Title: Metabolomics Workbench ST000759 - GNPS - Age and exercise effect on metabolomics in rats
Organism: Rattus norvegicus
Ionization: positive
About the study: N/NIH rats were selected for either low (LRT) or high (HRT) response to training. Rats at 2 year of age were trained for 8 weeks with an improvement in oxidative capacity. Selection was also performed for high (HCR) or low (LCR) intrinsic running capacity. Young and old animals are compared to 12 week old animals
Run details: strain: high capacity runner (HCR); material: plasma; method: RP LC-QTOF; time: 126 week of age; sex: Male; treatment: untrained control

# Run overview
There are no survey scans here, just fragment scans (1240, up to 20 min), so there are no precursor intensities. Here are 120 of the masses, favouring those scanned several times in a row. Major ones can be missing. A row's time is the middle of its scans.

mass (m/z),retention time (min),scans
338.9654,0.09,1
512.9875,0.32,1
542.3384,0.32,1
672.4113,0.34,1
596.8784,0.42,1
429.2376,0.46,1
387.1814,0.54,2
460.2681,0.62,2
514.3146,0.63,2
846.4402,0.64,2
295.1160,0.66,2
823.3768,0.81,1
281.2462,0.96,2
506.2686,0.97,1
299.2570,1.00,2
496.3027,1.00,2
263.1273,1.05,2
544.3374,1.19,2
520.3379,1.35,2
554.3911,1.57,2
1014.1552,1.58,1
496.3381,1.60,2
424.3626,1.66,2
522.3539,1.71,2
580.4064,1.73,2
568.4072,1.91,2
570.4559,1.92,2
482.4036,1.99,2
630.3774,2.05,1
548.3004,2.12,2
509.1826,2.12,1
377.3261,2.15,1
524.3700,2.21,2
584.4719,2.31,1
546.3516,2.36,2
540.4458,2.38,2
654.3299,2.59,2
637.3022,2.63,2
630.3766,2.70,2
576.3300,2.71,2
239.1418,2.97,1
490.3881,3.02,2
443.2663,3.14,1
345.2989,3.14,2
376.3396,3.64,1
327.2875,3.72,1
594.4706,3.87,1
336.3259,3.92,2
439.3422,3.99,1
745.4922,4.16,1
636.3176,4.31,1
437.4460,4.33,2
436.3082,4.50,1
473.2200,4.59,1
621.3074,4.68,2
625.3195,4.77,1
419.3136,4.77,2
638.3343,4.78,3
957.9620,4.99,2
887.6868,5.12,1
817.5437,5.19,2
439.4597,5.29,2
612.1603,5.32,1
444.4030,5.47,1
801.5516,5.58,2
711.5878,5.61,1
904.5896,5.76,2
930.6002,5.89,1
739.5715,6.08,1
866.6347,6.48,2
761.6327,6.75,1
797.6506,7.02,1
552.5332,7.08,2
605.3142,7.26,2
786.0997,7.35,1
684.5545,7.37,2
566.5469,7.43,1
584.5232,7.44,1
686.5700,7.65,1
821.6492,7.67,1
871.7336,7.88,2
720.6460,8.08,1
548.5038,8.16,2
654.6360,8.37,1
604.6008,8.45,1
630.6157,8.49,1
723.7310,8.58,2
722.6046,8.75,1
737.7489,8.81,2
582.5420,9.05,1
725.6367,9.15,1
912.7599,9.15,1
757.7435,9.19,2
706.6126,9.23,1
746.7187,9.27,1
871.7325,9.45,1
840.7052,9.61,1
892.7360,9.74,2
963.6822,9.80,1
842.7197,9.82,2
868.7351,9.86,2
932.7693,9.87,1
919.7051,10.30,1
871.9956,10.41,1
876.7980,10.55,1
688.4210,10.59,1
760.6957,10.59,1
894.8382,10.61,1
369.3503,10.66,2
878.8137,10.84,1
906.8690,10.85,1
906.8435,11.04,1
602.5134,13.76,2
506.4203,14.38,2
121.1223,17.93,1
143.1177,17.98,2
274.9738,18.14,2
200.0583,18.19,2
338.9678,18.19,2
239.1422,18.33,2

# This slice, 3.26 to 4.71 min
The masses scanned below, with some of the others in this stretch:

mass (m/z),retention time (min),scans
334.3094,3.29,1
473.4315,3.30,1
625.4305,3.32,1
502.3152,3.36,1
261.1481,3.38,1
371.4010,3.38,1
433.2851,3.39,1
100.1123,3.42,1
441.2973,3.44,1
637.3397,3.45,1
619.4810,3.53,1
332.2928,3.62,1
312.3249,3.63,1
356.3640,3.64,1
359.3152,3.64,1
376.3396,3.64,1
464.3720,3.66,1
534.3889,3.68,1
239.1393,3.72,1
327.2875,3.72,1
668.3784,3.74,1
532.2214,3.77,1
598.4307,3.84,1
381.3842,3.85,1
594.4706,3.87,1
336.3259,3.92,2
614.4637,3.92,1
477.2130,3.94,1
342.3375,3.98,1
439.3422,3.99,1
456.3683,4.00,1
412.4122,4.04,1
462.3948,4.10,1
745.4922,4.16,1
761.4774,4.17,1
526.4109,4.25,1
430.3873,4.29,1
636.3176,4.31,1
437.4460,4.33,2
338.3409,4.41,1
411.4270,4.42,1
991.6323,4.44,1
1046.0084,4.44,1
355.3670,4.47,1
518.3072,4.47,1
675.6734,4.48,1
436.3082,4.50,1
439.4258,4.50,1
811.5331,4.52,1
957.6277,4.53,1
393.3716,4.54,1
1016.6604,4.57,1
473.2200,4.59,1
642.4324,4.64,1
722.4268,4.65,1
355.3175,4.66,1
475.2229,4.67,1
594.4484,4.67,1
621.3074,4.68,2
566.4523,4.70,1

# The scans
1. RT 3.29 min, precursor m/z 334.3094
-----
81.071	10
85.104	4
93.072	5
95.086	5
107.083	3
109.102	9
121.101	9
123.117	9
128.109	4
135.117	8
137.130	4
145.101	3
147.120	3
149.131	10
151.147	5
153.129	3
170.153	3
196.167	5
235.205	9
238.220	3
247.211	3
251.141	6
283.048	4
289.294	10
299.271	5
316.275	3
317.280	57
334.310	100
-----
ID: Ion formula probably C22H40NO+.

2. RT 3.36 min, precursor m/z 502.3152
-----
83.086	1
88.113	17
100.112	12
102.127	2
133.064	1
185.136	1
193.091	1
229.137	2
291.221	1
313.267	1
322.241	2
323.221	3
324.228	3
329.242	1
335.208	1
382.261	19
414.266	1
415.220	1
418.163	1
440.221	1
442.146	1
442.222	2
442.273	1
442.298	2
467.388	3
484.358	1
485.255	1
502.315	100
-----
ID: By mass alone: 102.127 C6H16N+, 100.112 C6H14N+, 83.086 C6H11+.

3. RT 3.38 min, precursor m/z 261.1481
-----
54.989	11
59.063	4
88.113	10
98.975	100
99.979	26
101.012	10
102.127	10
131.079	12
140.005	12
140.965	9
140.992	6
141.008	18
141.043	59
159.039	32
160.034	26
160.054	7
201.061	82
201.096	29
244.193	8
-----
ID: By mass alone: 102.127 C6H16N+, 88.113 C5H14N+.

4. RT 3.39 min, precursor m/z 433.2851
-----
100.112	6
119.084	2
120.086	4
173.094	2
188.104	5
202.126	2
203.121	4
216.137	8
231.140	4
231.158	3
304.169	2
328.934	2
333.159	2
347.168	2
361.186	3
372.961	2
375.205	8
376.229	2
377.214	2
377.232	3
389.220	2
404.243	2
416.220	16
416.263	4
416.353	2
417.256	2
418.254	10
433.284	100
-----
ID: Ion formula probably C28H37N2O2+. A better scan would help confirm this.

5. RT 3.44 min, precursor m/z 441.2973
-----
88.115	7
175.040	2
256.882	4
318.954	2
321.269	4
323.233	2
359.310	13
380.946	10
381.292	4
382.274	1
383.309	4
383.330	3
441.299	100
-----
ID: Ion formula probably C26H42NaO4+. This ion alone may not settle the call.

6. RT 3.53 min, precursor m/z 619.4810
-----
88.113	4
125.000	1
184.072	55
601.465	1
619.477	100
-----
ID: Level 3: SM 28:1;O2 | C33H67N2O6P | [M+H]+.
Peak formulas, by exact mass: 88.113 = C5H14N+; 619.477 = precursor

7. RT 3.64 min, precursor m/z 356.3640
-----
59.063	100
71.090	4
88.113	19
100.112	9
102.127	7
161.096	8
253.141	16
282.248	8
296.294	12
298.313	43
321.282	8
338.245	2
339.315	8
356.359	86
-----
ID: By mass alone: 102.127 C6H16N+, 100.112 C6H14N+, 88.113 C5H14N+.

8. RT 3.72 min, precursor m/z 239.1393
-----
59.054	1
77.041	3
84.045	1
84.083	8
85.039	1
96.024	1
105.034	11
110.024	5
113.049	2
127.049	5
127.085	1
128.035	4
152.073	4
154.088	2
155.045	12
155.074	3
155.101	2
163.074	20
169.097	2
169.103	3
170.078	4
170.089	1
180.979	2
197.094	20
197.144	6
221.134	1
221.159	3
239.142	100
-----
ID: Neutral losses: C3H6 to 197.094. By mass alone: 155.045 C6H7N2O3+, 128.035 C5H6NO3+, 110.024 C5H4NO2+, 84.045 C4H6NO+.

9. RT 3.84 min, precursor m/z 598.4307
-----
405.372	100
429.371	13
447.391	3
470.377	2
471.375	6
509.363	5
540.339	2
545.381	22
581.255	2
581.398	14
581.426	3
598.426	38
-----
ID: Ion formula probably C33H60NO8+. A better scan would help confirm this.
Ranked candidates for C33H56O8 [M+NH4]+: CCCCCCCCCCCCCCCCCCCCCc1cc(O)cc(OC2OC(C(=O)O)C(O)C(O)C2O)c1 (in silico) 0.12; other 0.88
Peak formulas, by exact mass: 405.372 = C27H49O2+ loss of C6H11NO6; 509.363 = C33H49O4+; 598.426 = precursor

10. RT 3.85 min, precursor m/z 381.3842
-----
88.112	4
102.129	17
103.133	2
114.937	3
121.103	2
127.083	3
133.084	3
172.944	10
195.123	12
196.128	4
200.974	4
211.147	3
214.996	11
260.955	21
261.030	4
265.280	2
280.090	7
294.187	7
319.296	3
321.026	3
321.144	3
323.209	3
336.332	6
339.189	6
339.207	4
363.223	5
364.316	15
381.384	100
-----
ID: By mass alone: 88.112 C5H14N+.

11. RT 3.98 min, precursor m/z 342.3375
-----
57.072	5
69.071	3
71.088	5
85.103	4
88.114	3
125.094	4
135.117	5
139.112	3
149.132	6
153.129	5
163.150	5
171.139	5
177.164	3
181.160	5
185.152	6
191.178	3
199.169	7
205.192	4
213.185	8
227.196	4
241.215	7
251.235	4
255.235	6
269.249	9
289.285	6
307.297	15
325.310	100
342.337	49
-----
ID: Composition C21H44NO2+; not identified further.
Ranked candidates for C21H40O2 [M+NH4]+: 10-[(1R,2S)-2-octylcyclopropyl]decanoic acid, CCCCCCCCC1CC1CCCCCCCCCC(=O)O 0.10; other 0.90
Peak formulas, by exact mass: 135.117 = C10H15+; 149.132 = C11H17+; 171.139 = C10H19O2+ loss of C11H25N; 181.160 = C12H21O+; 199.169 = C12H23O2+ loss of C9H21N; 213.185 = C13H25O2+ loss of C8H19N; 241.215 = C15H29O2+ loss of C6H15N; 269.249 = C17H33O2+ loss of C4H11N; 325.310 = C21H41O2+ loss of NH3; 342.337 = precursor

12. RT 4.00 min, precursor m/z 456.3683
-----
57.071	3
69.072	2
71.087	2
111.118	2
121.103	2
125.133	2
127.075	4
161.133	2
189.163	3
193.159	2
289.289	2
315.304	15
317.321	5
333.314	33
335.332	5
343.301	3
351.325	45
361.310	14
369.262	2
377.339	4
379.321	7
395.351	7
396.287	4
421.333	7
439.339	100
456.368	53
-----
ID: Likely formula C26H46O5 ([M+NH4]+, ion C26H50NO5+).
Ranked candidates for C26H46O5 [M+NH4]+: CCCCCCCCCCCCCCCCCC=C1CC(CO)(COC(C)=O)OC1=O 0.46; other 0.54
Peak formulas, by exact mass: 315.304 = C23H39+; 317.321 = C23H41+ loss of C3H9NO5; 333.314 = C23H41O+ loss of C3H9NO4; 335.332 = C23H43O+ loss of C3H7NO4; 351.325 = C23H43O2+ loss of C3H7NO3; 361.310 = C24H41O2+; 379.321 = C24H43O3+ loss of C2H7NO2; 395.351 = C25H47O3+ loss of CH3NO2; 421.333 = C26H45O4+ loss of H2O + NH3; 456.368 = precursor

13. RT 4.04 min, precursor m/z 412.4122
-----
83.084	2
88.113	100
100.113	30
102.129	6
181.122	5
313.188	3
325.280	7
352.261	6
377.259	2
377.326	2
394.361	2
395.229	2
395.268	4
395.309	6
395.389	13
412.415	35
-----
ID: Composition C26H54NO2+; not identified further.
Peak formulas, by exact mass: 88.113 = C5H14N+; 100.113 = C6H14N+; 102.129 = C6H16N+; 395.389 = C26H51O2+ loss of NH3; 412.415 = precursor

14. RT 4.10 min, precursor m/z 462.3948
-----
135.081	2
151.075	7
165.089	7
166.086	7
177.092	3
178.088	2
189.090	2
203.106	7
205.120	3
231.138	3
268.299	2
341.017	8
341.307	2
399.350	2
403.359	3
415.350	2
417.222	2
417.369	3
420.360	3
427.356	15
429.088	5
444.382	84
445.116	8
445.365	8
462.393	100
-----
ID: Ion formula probably C29H52NO3+.
Peak formulas, by exact mass: 151.075 = C9H11O2+; 166.086 = C9H12NO2+; 203.106 = C13H15O2+; 427.356 = C29H47O2+ loss of H2O + NH3; 444.382 = C29H50NO2+ loss of H2O; 462.393 = precursor

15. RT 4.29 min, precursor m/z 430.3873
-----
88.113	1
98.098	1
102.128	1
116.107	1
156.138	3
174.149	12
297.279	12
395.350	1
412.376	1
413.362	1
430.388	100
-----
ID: Likely formula C25H51NO4 ([M+H]+, ion C25H52NO4+).
Ranked candidates for C25H51NO4 [M+H]+: CCCCCCCCCCCCCCCC(=O)OC(C)CN(CC(C)O)CC(C)O (in silico) 0.17; other 0.83
Peak formulas, by exact mass: 88.113 = C5H14N+; 102.128 = C6H16N+; 116.107 = C6H14NO+; 156.138 = C9H18NO+; 174.149 = C9H20NO2+; 297.279 = C19H37O2+ loss of C6H15NO2; 413.362 = C25H49O4+ loss of NH3; 430.388 = precursor

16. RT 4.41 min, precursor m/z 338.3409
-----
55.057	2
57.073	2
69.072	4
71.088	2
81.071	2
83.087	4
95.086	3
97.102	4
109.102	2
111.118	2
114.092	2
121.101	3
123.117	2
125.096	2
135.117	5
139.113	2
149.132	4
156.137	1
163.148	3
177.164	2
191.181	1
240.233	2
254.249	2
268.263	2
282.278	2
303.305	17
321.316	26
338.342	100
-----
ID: Composition C22H44NO+; not identified further.
Peak formulas, by exact mass: 95.086 = C7H11+; 97.102 = C7H13+; 109.102 = C8H13+; 111.118 = C8H15+; 114.092 = C6H12NO+; 121.101 = C9H13+; 123.117 = C9H15+; 125.096 = C8H13O+; 135.117 = C10H15+; 149.132 = C11H17+; 163.148 = C12H19+; 177.164 = C13H21+; 240.233 = C15H30NO+ loss of C7H14; 254.249 = C16H32NO+ loss of C6H12; 268.263 = C17H34NO+ loss of C5H10; 303.305 = C22H39+ loss of H2O + NH3; 321.316 = C22H41O+ loss of NH3; 338.342 = precursor

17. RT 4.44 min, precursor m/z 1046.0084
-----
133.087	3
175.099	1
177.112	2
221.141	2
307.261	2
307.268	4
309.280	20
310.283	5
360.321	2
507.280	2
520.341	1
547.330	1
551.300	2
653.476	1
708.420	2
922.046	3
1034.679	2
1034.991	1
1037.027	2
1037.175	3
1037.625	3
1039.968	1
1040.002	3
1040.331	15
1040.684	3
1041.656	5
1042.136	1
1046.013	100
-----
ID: By mass alone: 133.087 C6H13O3+. Possible markers: 133.087 (polyethylene glycol unit).

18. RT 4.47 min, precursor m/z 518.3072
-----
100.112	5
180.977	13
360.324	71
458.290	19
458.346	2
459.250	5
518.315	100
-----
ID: Neutral losses: C2H4O2 to 458.290. By mass alone: 100.112 C6H14N+.

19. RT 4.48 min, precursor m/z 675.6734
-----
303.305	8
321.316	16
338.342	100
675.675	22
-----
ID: Composition C44H87N2O2+; not identified further.
Peak formulas, by exact mass: 303.305 = C22H39+; 321.316 = C22H41O+; 338.342 = C22H44NO+; 675.675 = precursor

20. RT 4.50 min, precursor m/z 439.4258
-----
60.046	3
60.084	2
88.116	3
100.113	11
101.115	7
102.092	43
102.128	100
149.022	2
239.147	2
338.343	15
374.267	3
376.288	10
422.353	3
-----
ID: By mass alone: 102.128 C6H16N+, 102.092 C5H12NO+. Tentative formulas, best first: C27H55N2O2+, score 0.23.

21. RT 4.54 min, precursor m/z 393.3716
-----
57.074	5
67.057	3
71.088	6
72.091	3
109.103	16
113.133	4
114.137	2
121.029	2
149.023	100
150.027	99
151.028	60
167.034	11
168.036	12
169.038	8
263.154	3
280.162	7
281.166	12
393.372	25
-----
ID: Ion formula probably C26H49O2+. This ion alone may not settle the call. Much of the strong signal is not assigned to this ion.

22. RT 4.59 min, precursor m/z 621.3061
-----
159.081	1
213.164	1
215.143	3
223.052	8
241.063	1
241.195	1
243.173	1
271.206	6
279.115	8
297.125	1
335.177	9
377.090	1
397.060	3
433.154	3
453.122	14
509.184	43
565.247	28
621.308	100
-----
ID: Likely formula C33H50O7P2 ([M+H]+, ion C33H51O7P2+).
Peak formulas, by exact mass: 215.143 = C15H19O+; 223.052 = C11H12O3P+; 271.206 = C19H27O+; 279.115 = C15H20O3P+; 397.060 = C17H19O7P2+; 433.154 = C19H31O7P2+ loss of C14H20; 453.122 = C21H27O7P2+ loss of C12H24; 509.184 = C25H35O7P2+ loss of C8H16; 565.247 = C29H43O7P2+ loss of C4H8; 621.308 = precursor

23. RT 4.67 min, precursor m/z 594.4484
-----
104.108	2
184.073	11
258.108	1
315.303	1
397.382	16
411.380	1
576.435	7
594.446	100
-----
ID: Fragments are those of a lysophosphatidylcholine. Mass fits LPC 23:0, C31H64NO7P, as [M+H]+. The spectrum gives chain length, not branching or attachment site.
Peak formulas, by exact mass: 184.073 = C5H15NO4P+; 397.382 = C29H49+; 594.446 = precursor

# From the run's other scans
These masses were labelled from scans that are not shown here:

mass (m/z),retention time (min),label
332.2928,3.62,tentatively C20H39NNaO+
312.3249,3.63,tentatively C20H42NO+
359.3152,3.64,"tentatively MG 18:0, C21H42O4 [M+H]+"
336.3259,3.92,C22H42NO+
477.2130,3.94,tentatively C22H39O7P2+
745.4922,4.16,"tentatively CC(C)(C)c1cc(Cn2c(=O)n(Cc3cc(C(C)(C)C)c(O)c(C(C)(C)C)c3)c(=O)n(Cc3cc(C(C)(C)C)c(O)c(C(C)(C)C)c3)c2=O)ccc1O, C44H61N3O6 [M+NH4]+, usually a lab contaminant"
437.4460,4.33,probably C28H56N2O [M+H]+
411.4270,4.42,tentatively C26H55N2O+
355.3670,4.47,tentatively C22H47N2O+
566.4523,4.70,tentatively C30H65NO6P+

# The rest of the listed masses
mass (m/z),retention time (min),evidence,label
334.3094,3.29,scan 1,tentatively C22H40NO+
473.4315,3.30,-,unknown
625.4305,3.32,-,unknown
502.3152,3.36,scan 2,unknown
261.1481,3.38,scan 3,unknown
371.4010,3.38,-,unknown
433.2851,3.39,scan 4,tentatively C28H37N2O2+
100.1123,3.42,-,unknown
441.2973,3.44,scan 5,tentatively C26H42NaO4+
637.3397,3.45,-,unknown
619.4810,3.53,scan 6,"SM 28:1;O2, C33H67N2O6P [M+H]+"
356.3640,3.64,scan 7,unknown
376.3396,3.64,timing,probably [M+NH4]+ of the molecule that gives 359.3152 (tentatively MG 18:0)
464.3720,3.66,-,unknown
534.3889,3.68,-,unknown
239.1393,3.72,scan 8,unknown
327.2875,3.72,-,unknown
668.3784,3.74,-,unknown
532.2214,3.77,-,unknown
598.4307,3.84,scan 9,tentatively C33H60NO8+
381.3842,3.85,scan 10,unknown
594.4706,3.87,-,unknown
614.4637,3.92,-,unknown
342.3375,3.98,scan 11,C21H44NO2+
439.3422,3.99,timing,probably [M+H]+ of the molecule that gives 456.3683 (C26H46O5)
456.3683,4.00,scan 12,probably C26H46O5 [M+NH4]+
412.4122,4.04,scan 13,C26H54NO2+
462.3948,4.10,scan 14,tentatively C29H52NO3+
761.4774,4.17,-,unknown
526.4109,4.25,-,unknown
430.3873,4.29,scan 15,probably C25H51NO4 [M+H]+
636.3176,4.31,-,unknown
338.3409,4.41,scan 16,C22H44NO+
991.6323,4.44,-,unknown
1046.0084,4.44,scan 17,unknown
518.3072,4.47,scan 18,unknown
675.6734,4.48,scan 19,C44H87N2O2+
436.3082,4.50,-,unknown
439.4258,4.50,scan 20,unknown
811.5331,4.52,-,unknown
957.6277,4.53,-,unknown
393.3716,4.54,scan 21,tentatively C26H49O2+ (the spectrum may be mixed)
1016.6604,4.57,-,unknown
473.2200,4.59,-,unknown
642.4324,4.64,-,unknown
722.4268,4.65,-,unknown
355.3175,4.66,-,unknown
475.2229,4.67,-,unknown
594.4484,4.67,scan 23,"LPC 23:0, C31H64NO7P [M+H]+"
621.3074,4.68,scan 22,probably C33H50O7P2 [M+H]+

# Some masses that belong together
- At 3.64 min, 2 masses probably come from one molecule, tentatively MG 18:0 (C21H42O4): 359.3152 [M+H]+ and 376.3396 [M+NH4]+.
- At 4.00 min, 2 masses probably come from one molecule, C26H46O5: 456.3683 [M+NH4]+ and 439.3422 [M+H]+.